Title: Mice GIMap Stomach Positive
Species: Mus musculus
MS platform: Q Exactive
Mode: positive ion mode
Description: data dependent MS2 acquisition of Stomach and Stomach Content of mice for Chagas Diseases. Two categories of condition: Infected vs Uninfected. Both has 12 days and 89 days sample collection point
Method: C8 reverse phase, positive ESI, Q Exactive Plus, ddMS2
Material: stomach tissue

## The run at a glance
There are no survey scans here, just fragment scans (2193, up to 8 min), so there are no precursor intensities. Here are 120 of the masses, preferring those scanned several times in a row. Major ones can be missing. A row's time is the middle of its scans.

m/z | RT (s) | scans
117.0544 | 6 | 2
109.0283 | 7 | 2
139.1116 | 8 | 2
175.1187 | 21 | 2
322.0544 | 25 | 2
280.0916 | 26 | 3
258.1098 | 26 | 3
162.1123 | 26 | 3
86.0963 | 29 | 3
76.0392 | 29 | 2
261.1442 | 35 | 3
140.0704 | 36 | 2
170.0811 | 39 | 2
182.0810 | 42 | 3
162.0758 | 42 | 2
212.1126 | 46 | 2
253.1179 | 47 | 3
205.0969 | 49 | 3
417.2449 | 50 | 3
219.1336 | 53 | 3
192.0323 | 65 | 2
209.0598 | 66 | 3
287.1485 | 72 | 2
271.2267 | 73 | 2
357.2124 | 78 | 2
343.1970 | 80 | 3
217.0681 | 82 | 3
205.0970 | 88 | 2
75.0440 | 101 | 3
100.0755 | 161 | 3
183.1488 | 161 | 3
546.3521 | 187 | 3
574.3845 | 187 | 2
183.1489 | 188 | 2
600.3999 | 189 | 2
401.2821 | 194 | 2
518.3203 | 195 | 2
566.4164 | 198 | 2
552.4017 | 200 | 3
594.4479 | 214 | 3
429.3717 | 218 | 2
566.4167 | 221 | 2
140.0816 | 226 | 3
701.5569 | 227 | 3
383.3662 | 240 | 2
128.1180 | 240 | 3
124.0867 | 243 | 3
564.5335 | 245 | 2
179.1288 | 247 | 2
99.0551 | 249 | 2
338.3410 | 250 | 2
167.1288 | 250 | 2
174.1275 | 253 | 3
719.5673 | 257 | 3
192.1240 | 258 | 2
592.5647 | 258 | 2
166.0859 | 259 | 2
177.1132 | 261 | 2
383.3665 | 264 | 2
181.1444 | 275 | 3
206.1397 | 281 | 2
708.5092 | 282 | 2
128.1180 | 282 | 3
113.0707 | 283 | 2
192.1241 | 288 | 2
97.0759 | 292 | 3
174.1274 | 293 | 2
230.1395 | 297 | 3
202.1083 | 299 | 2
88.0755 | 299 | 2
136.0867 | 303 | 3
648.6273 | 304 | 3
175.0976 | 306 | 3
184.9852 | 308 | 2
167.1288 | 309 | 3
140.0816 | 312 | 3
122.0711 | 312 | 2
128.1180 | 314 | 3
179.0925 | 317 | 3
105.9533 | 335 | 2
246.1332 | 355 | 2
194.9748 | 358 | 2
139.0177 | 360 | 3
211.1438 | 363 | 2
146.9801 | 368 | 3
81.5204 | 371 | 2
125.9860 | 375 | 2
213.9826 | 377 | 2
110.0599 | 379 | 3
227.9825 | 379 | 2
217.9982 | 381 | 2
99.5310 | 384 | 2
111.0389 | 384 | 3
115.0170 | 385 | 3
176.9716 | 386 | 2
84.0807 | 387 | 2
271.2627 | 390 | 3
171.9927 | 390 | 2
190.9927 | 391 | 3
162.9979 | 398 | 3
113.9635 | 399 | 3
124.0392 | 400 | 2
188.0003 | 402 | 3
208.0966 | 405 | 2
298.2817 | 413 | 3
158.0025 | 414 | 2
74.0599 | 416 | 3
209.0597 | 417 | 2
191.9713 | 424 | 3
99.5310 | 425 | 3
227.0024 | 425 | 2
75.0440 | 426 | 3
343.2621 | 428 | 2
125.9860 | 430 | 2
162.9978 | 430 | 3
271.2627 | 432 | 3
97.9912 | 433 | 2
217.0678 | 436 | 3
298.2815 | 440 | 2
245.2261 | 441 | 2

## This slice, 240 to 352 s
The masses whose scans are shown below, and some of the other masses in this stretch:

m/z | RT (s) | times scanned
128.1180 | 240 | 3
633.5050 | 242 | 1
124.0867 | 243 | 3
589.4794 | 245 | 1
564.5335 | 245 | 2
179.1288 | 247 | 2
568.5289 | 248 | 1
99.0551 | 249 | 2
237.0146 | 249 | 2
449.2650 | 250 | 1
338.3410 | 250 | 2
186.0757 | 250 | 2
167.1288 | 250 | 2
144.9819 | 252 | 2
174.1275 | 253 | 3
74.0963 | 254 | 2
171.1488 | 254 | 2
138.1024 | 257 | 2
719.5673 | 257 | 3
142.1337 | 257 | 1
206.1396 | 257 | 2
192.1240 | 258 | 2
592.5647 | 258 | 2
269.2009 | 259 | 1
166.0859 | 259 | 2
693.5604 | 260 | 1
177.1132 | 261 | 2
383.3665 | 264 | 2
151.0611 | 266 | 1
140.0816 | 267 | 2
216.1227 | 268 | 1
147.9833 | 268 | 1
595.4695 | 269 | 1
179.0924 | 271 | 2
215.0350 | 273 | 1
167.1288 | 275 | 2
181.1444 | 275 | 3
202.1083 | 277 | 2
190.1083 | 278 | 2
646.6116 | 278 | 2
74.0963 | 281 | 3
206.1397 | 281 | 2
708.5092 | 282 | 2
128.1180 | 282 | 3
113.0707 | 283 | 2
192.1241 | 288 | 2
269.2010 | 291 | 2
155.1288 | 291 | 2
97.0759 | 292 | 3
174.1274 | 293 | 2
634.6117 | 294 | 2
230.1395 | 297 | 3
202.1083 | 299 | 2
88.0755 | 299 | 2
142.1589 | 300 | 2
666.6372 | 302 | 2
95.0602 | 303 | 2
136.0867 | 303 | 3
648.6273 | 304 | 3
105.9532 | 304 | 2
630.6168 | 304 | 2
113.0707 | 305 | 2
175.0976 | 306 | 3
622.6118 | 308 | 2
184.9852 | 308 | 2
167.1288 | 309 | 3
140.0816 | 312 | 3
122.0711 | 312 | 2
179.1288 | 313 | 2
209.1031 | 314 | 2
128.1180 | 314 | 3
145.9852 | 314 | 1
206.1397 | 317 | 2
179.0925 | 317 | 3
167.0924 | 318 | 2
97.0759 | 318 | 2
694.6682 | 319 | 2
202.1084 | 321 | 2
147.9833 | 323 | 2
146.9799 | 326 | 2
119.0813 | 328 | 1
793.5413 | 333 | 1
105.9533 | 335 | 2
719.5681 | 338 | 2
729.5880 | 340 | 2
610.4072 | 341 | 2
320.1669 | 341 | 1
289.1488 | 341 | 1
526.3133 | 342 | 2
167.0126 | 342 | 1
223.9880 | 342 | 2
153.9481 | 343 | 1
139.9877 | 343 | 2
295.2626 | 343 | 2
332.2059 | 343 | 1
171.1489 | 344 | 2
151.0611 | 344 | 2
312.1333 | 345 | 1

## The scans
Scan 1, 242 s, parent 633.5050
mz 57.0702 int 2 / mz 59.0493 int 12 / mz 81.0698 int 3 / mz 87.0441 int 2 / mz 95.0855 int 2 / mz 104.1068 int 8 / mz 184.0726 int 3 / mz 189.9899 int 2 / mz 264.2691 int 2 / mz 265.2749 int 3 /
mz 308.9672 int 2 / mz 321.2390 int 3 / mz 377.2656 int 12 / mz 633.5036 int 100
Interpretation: Fragments with one fitting formula: 104.1068 C5H14NO+, 95.0855 C7H11+, 87.0441 C4H7O2+, 81.0698 C6H9+, 59.0493 C3H7O+, 57.0702 C4H9+. Possible markers: 104.1068 (choline). Formula: undetermined. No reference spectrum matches.

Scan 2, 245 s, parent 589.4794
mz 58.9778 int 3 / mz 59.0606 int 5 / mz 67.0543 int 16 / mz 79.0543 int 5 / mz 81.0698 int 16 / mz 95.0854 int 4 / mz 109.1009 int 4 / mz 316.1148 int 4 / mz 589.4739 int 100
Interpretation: Fragments with one fitting formula: 109.1009 C8H13+, 95.0854 C7H11+, 81.0698 C6H9+, 79.0543 C6H7+, 67.0543 C5H7+, 59.0606 C2H7N2+. Ranked ion formulas (unconfirmed): C33H69N2O2S2+ 0.10. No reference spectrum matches.

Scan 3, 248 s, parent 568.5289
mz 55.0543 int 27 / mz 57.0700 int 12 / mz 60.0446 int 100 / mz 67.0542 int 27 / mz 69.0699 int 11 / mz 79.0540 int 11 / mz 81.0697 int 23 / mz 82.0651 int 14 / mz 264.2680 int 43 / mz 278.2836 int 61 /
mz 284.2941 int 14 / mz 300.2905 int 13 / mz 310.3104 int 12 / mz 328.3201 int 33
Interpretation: The ion is C35H70NO4+.
Peaks: 328.3201 C20H42NO2+ | 310.3104 C20H40NO+ | 284.2941 C18H38NO+ | 278.2836 C19H36N+ | 264.2680 C18H34N+ | 82.0651 C5H8N+ | 81.0697 C6H9+ | 79.0540 C6H7+ | 69.0699 C5H9+ | 67.0542 C5H7+ | 60.0446 C2H6NO+ | 57.0700 C4H9+ | 55.0543 C4H7+

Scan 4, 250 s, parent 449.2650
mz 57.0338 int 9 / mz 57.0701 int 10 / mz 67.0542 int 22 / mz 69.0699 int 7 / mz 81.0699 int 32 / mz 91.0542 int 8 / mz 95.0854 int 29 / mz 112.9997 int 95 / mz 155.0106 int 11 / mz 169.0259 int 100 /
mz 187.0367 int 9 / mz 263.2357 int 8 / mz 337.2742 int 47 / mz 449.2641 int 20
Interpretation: Ion C22H42O7P+, likely [M+H]+ of C22H41O7P; structure open.
Peaks: 449.2641 C22H42O7P+ precursor | 337.2742 C21H37O3+ | 263.2357 C18H31O+ | 187.0367 C4H12O6P+ | 169.0259 C4H10O5P+ | 155.0106 C3H8O5P+ | 112.9997 CH6O4P+ | 95.0854 C7H11+ | 91.0542 C7H7+ | 81.0699 C6H9+ | 69.0699 C5H9+ | 67.0542 C5H7+ | 57.0701 C4H9+ | 57.0338 C3H5O+
Structure candidates for C22H41O7P [M+H]+, most likely first: CCCCCC=CCC=CCCCCCCCC(=O)OCC(O)COP(=O)(O)OC 50% | CCCCCC=CCC=CCCCCCCCC(=O)OC(CO)COP(=O)(O)OC (in silico) 4% | none of these 46%

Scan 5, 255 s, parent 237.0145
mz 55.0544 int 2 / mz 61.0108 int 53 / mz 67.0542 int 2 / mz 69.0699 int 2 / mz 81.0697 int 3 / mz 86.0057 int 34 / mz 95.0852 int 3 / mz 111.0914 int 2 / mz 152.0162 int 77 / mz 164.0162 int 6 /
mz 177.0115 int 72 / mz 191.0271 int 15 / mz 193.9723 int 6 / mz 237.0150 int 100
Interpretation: Tentatively 2-(4,5-dihydro-1,3-thiazol-2-yl)-1,3-benzothiazol-6-ol, Oc1ccc2nc(C3=NCCS3)sc2c1 (C10H8N2OS2, [M+H]+). Class: Benzothiazoles.
Peaks: 237.0150 C10H9N2OS2+ precursor | 191.0271 C9H7N2OS+ loss of CH2S | 177.0115 C8H5N2OS+ loss of C2H4S | 164.0162 C8H6NOS+ loss of C2H3NS | 152.0162 C7H6NOS+ loss of C3H3NS | 86.0057 C3H4NS+ | 61.0108 C2H5S+
Structure candidates for C10H8N2OS2 [M+H]+, most likely first: 2-(4,5-dihydro-1,3-thiazol-2-yl)-1,3-benzothiazol-6-ol, Oc1ccc2nc(C3=NCCS3)sc2c1 52% | 2-(4,5-dihydro-1,3-thiazol-2-yl)-1,2-benzothiazol-3-one, O=c1c2ccccc2sn1C1=NCCS1 4% | 2-(4,5-dihydro-1,3-thiazol-2-yl)-1,3-benzothiazol-4-ol, Oc1cccc2sc(C3=NCCS3)nc12 4% | none of these 40%

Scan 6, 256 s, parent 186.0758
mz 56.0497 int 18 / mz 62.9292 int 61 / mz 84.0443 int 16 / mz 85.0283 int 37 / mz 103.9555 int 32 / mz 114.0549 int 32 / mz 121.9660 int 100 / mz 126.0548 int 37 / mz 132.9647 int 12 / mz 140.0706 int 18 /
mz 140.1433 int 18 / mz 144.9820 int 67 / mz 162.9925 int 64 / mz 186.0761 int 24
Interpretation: Best ion formula, uncertain: C8H12NO4+. Some main peaks are unassigned, so the spectrum may be mixed.

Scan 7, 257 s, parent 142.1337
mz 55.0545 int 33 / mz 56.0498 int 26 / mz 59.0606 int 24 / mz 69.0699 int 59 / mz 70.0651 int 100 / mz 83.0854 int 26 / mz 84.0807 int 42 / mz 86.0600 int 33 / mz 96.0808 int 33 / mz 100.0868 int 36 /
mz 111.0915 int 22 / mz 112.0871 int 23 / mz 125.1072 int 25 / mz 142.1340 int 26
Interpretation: The ion is C7H16N3+.
Peaks: 142.1340 C7H16N3+ precursor | 125.1072 C7H13N2+ loss of NH3 | 112.0871 C5H10N3+ loss of C2H6 | 111.0915 C6H11N2+ loss of CH5N | 100.0868 C4H10N3+ loss of C3H6 | 96.0808 C6H10N+ loss of CH6N2 | 84.0807 C5H10N+ loss of C2H6N2 | 83.0854 C6H11+ loss of CH5N3 | 70.0651 C4H8N+ loss of C3H8N2 | 69.0699 C5H9+ loss of C2H7N3 | 59.0606 C2H7N2+ loss of C5H9N | 56.0498 C3H6N+ loss of C4H10N2 | 55.0545 C4H7+ loss of C3H9N3

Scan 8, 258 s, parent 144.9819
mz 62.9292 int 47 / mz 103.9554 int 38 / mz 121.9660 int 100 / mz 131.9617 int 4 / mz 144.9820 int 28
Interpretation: Likely inorganic or metal-containing ion.

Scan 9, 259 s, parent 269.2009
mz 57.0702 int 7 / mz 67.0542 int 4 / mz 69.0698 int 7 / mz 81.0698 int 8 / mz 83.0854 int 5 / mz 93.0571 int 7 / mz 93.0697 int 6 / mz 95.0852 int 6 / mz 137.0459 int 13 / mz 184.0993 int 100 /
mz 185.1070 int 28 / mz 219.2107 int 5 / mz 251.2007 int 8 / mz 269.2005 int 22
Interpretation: [M+H]+ of C18H24N2, probably 6PPD, CC(C)CC(C)Nc1ccc(Nc2ccccc2)cc1.
Peaks: 269.2005 C18H25N2+ precursor | 185.1070 C12H13N2+ loss of C6H12 | 184.0993 C12H12N2+• | 95.0852 C7H11+ | 93.0697 C7H9+ | 83.0854 C6H11+ | 81.0698 C6H9+ | 69.0698 C5H9+ | 67.0542 C5H7+ | 57.0702 C4H9+ (*CC(C)C)
Structure candidates for C18H24N2 [M+H]+, most likely first: 6PPD, CC(C)CC(C)Nc1ccc(Nc2ccccc2)cc1 82% | none of these 18%

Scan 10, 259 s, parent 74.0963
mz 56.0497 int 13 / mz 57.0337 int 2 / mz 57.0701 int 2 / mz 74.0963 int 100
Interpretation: Best ion formula, uncertain: C4H12N+.

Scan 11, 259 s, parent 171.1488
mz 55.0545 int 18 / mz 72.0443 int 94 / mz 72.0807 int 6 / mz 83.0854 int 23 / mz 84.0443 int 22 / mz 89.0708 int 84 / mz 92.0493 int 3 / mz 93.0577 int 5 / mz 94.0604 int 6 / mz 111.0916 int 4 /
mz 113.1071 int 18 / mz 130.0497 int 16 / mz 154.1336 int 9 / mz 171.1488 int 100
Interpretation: Ion C9H19N2O+, likely [M+H]+ of C9H18N2O; structure open.
Peaks: 171.1488 C9H19N2O+ precursor | 113.1071 C6H13N2+ loss of C3H6O | 111.0916 C6H11N2+ loss of C3H8O | 89.0708 C3H9N2O+ loss of C6H10 | 84.0443 C4H6NO+ loss of C5H13N | 83.0854 C6H11+ loss of C3H8N2O | 72.0807 C4H10N+ loss of C5H9NO | 72.0443 C3H6NO+ loss of C6H13N | 55.0545 C4H7+
Structure candidates for C9H18N2O [M+H]+, most likely first: 3-Cyclohexyl-1,1-dimethylurea, CN(C)C(=O)NC1CCCCC1 27% | none of these 73%

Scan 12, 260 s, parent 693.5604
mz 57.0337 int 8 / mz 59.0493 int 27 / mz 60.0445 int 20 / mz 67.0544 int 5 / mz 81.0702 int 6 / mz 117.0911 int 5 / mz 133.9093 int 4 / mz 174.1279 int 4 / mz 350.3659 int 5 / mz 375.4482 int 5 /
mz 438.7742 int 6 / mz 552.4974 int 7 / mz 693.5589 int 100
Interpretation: Best ion formula, uncertain: C40H78NaO7+. A better scan would help confirm this.

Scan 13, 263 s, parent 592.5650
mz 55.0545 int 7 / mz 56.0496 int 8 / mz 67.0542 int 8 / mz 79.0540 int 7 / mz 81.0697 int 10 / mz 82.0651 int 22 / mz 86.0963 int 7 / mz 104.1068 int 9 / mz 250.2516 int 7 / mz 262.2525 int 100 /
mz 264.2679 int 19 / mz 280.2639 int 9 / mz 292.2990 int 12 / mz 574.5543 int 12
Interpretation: Tentatively the lipid Cer 38:2;O2 (C38H73NO3, [M+H]+).
Peaks: 574.5543 C38H72NO2+ loss of H2O | 292.2990 C20H38N+ | 280.2639 C18H34NO+ | 264.2679 C18H34N+ | 262.2525 C18H32N+ | 250.2516 C17H32N+ | 104.1068 C5H14NO+ | 86.0963 C5H12N+ | 82.0651 C5H8N+ | 81.0697 C6H9+ | 79.0540 C6H7+ | 67.0542 C5H7+ | 56.0496 C3H6N+ | 55.0545 C4H7+

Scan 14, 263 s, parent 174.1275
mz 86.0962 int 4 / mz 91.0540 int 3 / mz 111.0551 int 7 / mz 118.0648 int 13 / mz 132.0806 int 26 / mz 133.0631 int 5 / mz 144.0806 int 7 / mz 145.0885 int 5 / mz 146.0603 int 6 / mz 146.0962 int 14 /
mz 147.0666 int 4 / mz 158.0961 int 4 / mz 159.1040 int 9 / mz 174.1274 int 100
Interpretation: Tentatively 2,2,4-Trimethyl-1,2-dihydroquinoline, CC1=CC(C)(C)Nc2ccccc21 (C12H15N, [M+H]+). Class: Quinolines and derivatives.
Peaks: 174.1274 C12H16N+ precursor | 159.1040 C11H13N+• | 158.0961 C11H12N+ loss of CH4 | 146.0962 C10H12N+ loss of C2H4 | 145.0885 C10H11N+• | 144.0806 C10H10N+ loss of C2H6 | 132.0806 C9H10N+ loss of C3H6 | 118.0648 C8H8N+ loss of C4H8 | 91.0540 C7H7+ loss of C5H9N | 86.0962 C5H12N+ loss of C7H4
Structure candidates for C12H15N [M+H]+, most likely first: 2,2,4-Trimethyl-1,2-dihydroquinoline, CC1=CC(C)(C)Nc2ccccc21 58% | 2,3-dimethyl-2,3-dihydro-1H-1-benzazepine, CC1C=Cc2ccccc2NC1C 3% | none of these 39%

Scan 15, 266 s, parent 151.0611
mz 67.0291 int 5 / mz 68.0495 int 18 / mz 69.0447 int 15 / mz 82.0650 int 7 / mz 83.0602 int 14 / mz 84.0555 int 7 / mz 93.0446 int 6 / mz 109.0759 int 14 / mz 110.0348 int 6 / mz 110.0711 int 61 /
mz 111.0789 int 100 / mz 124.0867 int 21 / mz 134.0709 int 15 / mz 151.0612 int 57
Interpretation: Best ion formula, uncertain: C6H7N4O+. Some main peaks are unassigned, so the spectrum may be mixed.

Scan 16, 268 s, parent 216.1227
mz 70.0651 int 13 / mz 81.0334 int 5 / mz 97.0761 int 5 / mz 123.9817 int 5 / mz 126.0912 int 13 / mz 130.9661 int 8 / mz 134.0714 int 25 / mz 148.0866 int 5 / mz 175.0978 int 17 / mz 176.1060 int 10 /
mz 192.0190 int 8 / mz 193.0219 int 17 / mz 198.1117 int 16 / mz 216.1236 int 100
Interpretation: Best ion formula, uncertain: C11H14N5+.
Peaks: 216.1236 C11H14N5+ precursor | 176.1060 C9H12N4+• | 175.0978 C9H11N4+ loss of C2H3N | 148.0866 C8H10N3+ loss of C3H4N2 | 134.0714 C7H8N3+ loss of C4H6N2 | 97.0761 C5H9N2+ | 70.0651 C4H8N+

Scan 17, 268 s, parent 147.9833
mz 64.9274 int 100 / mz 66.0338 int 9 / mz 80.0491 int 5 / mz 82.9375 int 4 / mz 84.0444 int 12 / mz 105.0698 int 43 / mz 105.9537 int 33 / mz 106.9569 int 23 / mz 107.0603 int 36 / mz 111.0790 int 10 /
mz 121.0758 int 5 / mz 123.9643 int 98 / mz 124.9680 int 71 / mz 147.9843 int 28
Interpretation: Likely inorganic or metal-containing ion.

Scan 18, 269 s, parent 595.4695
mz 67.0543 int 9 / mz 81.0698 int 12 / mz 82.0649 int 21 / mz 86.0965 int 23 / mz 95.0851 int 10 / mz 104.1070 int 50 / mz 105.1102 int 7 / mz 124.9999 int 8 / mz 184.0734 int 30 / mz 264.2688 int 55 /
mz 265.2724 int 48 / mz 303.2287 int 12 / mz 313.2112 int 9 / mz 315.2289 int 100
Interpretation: Fragments with one fitting formula: 104.1070 C5H14NO+, 95.0851 C7H11+, 86.0965 C5H12N+, 82.0649 C5H8N+, 81.0698 C6H9+, 67.0543 C5H7+. Possible markers: 104.1070 (choline). Formula: undetermined. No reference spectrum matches.

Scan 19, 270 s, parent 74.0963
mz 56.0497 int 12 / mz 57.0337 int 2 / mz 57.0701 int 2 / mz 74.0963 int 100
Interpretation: Best ion formula, uncertain: C4H12N+.

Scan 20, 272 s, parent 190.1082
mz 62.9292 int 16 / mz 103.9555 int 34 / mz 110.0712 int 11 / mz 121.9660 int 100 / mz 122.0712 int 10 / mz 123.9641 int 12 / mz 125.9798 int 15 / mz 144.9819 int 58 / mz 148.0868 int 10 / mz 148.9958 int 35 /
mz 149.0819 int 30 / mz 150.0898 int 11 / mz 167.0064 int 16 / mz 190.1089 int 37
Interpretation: The ion is C9H12N5+. This ion alone may not settle the call. Some main peaks are unassigned, so the spectrum may be mixed.

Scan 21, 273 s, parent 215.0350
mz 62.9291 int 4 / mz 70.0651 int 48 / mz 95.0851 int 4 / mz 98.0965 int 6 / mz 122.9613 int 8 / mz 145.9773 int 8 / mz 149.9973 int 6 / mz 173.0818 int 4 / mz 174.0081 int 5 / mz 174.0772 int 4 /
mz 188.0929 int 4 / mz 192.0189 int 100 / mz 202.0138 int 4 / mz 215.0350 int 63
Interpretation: Reads as iron adduct ion (FeC6H13N3O2+).

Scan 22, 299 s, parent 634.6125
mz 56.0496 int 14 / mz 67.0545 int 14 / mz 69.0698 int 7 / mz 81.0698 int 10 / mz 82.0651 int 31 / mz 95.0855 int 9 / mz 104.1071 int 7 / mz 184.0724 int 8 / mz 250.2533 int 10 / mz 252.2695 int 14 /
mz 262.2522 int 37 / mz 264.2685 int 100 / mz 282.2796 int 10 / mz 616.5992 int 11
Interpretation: [M+H]+ of Cer 41:2;O2, C41H79NO3 (rule-based lipid annotation). Only the total of carbons and double bonds is known.
Peaks: 282.2796 C18H36NO+ | 264.2685 C18H34N+ | 262.2522 C18H32N+ | 250.2533 C17H32N+ | 95.0855 C7H11+ | 82.0651 C5H8N+ | 81.0698 C6H9+ | 69.0698 C5H9+ | 67.0545 C5H7+ | 56.0496 C3H6N+

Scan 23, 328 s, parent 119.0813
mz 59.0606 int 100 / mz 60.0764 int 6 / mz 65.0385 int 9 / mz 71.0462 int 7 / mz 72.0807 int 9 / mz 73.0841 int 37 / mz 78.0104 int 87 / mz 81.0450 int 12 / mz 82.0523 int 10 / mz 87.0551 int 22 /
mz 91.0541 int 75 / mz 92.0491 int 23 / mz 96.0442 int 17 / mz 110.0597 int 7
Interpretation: Best ion formula, uncertain: C4H11N2O2+.

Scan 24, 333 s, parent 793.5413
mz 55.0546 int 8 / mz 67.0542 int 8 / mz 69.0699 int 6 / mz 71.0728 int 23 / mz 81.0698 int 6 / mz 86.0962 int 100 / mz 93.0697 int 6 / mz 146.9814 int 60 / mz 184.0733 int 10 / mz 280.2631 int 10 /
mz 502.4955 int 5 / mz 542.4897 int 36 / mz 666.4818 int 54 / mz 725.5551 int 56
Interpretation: Fragments with one fitting formula: 93.0697 C7H9+, 86.0962 C5H12N+, 81.0698 C6H9+, 69.0699 C5H9+, 67.0542 C5H7+, 55.0546 C4H7+. Formula: undetermined. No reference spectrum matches.

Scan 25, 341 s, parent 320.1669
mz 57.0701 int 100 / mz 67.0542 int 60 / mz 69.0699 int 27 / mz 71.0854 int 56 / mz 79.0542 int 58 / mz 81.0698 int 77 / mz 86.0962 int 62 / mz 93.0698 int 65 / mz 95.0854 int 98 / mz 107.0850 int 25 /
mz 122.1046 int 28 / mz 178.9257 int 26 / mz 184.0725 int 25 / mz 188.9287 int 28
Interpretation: Best ion formula, uncertain: C18H26NO2S+.
Peaks: 107.0850 C8H11+ | 95.0854 C7H11+ | 93.0698 C7H9+ | 86.0962 C5H12N+ | 81.0698 C6H9+ | 79.0542 C6H7+ | 71.0854 C5H11+ | 69.0699 C5H9+ | 67.0542 C5H7+ | 57.0701 C4H9+

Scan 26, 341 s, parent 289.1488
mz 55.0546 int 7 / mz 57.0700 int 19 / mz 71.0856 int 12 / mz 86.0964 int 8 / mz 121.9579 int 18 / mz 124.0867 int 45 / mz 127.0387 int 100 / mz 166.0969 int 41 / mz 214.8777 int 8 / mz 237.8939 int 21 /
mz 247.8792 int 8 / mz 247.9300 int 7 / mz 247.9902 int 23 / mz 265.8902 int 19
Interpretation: Fragments with one fitting formula: 166.0969 C8H12N3O+, 124.0867 C6H10N3+, 86.0964 C5H12N+, 71.0856 C5H11+, 57.0700 C4H9+, 55.0546 C4H7+. Formula: undetermined. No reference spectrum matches.

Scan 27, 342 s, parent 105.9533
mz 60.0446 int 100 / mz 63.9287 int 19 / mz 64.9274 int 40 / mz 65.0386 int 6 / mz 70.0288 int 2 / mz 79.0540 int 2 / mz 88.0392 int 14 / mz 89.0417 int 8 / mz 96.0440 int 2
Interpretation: Formula: undetermined. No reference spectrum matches.

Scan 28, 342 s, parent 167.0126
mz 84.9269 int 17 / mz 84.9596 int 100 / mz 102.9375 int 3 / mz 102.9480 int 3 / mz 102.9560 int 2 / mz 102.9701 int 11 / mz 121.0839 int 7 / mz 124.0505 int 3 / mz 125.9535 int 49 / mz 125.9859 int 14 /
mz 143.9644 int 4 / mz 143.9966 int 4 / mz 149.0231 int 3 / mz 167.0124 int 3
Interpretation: Likely inorganic or metal-containing ion.

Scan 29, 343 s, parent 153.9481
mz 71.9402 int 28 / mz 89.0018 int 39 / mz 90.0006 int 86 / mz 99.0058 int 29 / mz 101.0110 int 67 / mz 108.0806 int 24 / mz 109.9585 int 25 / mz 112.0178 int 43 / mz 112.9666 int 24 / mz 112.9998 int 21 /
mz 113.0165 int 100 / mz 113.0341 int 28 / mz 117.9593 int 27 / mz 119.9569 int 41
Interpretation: Mass differences fit CO2 to 109.9585. Formula: undetermined. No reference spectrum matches.

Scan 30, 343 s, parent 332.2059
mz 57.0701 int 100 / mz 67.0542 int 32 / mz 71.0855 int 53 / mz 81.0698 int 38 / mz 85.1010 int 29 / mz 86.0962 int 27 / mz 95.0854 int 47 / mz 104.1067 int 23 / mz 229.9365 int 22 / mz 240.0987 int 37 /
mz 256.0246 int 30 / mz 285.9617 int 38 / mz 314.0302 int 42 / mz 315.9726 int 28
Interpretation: Ion C16H30NO6+, likely [M+H]+ of C16H29NO6; structure open. A better scan would help confirm this.
Peaks: 104.1067 C5H14NO+ | 95.0854 C7H11+ | 86.0962 C5H12N+ | 85.1010 C6H13+ | 81.0698 C6H9+ | 71.0855 C5H11+ | 67.0542 C5H7+ | 57.0701 C4H9+

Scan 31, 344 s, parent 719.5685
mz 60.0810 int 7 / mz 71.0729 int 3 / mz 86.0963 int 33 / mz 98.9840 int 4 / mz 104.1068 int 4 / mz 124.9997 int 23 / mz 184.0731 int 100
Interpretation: Ion C39H80N2O7P+, likely [M+H]+ of C39H79N2O7P; structure open.
Peaks: 184.0731 C5H15NO4P+ | 124.9997 C2H6O4P+ | 104.1068 C5H14NO+ | 86.0963 C5H12N+ | 60.0810 C3H10N+

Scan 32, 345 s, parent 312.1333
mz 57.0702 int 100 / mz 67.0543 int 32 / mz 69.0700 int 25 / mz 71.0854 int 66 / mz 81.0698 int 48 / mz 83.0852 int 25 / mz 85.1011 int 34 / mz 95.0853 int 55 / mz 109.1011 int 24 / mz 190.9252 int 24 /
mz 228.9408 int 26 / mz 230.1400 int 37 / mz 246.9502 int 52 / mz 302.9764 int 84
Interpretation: Best ion formula, uncertain: C17H18N3O3+. This spectrum alone may not be enough to confirm it.
Peaks: 109.1011 C8H13+ | 95.0853 C7H11+ | 83.0852 C6H11+ | 81.0698 C6H9+ | 71.0854 C5H11+ | 69.0700 C5H9+ | 67.0543 C5H7+ | 57.0702 C4H9+

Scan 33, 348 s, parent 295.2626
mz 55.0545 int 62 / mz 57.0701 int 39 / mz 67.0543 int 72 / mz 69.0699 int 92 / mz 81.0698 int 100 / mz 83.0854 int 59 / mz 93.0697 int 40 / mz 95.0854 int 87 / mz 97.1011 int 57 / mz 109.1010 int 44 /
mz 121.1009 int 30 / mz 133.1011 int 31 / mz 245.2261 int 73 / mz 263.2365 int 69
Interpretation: Tentatively the lipid FA 18:1;O methyl ester (C19H36O3, [M+H-H2O]+).
Peaks: 263.2365 C18H31O+ loss of CH4O | 245.2261 C18H29+ | 133.1011 C10H13+ | 121.1009 C9H13+ | 109.1010 C8H13+ | 97.1011 C7H13+ | 95.0854 C7H11+ | 93.0697 C7H9+ | 83.0854 C6H11+ | 81.0698 C6H9+ | 69.0699 C5H9+ | 67.0543 C5H7+ | 57.0701 C4H9+ | 55.0545 C4H7+

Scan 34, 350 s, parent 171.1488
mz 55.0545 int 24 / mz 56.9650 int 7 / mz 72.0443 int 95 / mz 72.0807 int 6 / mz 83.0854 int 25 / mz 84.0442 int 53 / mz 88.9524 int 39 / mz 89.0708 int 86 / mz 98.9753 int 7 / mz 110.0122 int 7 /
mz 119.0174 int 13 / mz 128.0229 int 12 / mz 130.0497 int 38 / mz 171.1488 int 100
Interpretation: Ion C9H19N2O+, likely [M+H]+ of C9H18N2O; structure open.
Peaks: 171.1488 C9H19N2O+ precursor | 89.0708 C3H9N2O+ loss of C6H10 | 84.0442 C4H6NO+ loss of C5H13N | 83.0854 C6H11+ loss of C3H8N2O | 72.0807 C4H10N+ loss of C5H9NO | 72.0443 C3H6NO+ loss of C6H13N | 55.0545 C4H7+
Structure candidates for C9H18N2O [M+H]+, most likely first: 3-Cyclohexyl-1,1-dimethylurea, CN(C)C(=O)NC1CCCCC1 46% | none of these 54%

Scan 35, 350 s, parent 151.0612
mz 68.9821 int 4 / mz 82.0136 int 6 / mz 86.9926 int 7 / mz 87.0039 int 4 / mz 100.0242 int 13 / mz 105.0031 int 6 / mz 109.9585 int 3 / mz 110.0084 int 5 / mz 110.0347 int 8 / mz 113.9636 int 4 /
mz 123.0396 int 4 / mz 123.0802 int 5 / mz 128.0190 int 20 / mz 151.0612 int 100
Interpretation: The ion is C6H7N4O+.

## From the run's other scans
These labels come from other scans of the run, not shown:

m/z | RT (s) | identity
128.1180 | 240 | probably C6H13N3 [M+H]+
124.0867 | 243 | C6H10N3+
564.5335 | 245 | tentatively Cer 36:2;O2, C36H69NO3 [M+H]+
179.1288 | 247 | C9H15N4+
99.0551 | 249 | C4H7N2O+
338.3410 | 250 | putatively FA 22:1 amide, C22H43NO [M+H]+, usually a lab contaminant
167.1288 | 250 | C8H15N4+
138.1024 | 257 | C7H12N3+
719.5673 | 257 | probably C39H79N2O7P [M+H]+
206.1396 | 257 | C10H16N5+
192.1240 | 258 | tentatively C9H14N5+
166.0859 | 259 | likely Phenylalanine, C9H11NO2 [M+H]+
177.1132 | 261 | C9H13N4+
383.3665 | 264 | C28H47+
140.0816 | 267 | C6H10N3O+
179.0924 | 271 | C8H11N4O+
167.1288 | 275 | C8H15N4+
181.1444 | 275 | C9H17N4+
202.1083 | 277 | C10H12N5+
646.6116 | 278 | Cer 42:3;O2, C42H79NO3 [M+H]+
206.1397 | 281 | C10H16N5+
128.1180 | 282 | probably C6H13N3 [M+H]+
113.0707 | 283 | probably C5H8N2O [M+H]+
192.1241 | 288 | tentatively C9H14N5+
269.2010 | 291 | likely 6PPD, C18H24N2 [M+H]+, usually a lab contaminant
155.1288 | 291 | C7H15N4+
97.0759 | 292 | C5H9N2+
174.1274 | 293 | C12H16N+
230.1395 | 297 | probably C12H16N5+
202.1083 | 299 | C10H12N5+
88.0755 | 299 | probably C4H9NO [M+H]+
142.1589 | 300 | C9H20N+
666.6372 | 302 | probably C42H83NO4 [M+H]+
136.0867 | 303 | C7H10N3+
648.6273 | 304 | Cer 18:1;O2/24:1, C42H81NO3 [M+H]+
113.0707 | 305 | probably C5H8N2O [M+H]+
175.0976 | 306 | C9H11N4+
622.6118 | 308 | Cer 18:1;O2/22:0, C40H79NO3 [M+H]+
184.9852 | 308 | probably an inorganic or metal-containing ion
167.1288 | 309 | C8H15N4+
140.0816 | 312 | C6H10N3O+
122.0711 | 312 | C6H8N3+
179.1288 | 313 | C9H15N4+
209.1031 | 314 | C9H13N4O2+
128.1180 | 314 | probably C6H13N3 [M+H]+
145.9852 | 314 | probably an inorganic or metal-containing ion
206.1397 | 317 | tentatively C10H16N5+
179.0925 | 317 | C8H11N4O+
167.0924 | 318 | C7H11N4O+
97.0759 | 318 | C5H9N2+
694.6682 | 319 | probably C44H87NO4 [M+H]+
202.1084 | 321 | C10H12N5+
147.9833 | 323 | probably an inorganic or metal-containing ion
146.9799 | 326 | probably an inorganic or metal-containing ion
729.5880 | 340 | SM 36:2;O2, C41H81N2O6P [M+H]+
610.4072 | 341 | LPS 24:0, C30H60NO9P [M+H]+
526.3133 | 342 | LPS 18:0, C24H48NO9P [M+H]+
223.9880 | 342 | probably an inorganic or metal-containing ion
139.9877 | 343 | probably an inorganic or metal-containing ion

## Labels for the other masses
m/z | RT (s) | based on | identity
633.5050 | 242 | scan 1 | not assigned
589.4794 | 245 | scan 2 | not assigned
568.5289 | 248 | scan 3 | C35H70NO4+
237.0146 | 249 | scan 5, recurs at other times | tentatively 2-(4,5-dihydro-1,3-thiazol-2-yl)-1,3-benzothiazol-6-ol, C10H8N2OS2 [M+H]+ (perhaps background, or a peak's tail)
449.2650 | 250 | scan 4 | probably C22H41O7P [M+H]+
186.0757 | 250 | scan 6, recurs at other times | tentatively C8H12NO4+ (the spectrum may be mixed) (perhaps background, or a peak's tail)
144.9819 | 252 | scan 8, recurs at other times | probably an inorganic or metal-containing ion (perhaps background, or a peak's tail)
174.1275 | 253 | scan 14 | tentatively 2,2,4-Trimethyl-1,2-dihydroquinoline, C12H15N [M+H]+, usually a lab contaminant
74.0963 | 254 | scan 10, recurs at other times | tentatively C4H12N+ (perhaps background, or a peak's tail)
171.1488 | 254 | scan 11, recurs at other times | probably C9H18N2O [M+H]+ (perhaps background, or a peak's tail)
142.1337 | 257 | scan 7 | C7H16N3+
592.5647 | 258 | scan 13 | tentatively Cer 38:2;O2, C38H73NO3 [M+H]+
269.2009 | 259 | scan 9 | likely 6PPD, C18H24N2 [M+H]+, usually a lab contaminant
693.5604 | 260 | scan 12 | tentatively C40H78NaO7+
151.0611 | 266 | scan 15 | tentatively C6H7N4O+ (the spectrum may be mixed)
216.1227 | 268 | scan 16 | tentatively C11H14N5+
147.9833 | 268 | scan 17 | probably an inorganic or metal-containing ion
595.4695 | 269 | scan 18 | not assigned
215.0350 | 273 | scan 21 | probably an iron adduct ion
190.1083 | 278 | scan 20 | probably C9H12N5+ (the spectrum may be mixed)
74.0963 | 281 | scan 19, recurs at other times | tentatively C4H12N+ (perhaps background, or a peak's tail)
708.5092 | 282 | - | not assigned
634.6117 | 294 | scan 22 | Cer 41:2;O2, C41H79NO3 [M+H]+
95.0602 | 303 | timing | probably [M+H-H2O]+ of the molecule that gives 113.0707 (C5H8N2O)
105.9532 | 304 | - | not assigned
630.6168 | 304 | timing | probably [M+H-H2O]+ of the molecule that gives 648.6273 (Cer 18:1;O2/24:1)
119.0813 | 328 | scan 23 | tentatively C4H11N2O2+
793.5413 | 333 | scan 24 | not assigned
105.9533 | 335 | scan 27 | not assigned
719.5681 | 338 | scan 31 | probably C39H79N2O7P [M+H]+
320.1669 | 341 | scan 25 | tentatively C18H26NO2S+
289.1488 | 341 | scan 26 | not assigned
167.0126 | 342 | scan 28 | probably an inorganic or metal-containing ion
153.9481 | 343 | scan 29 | not assigned
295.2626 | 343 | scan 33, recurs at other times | tentatively FA 18:1;O methyl ester, C19H36O3 [M+H-H2O]+ (perhaps background, or a peak's tail)
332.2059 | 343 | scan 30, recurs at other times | probably C16H29NO6 [M+H]+ (perhaps background, or a peak's tail)
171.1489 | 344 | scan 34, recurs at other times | probably C9H18N2O [M+H]+ (perhaps background, or a peak's tail)
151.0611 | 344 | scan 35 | probably C6H7N4O+
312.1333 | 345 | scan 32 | tentatively C17H18N3O3+

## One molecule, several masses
- At 304 s, 2 masses probably come from one molecule, Cer 18:1;O2/24:1 (C42H81NO3): 648.6273 [M+H]+ and 630.6168 [M+H-H2O]+.
- At 305 s, 2 masses probably come from one molecule, C5H8N2O: 113.0707 [M+H]+ and 95.0602 [M+H-H2O]+.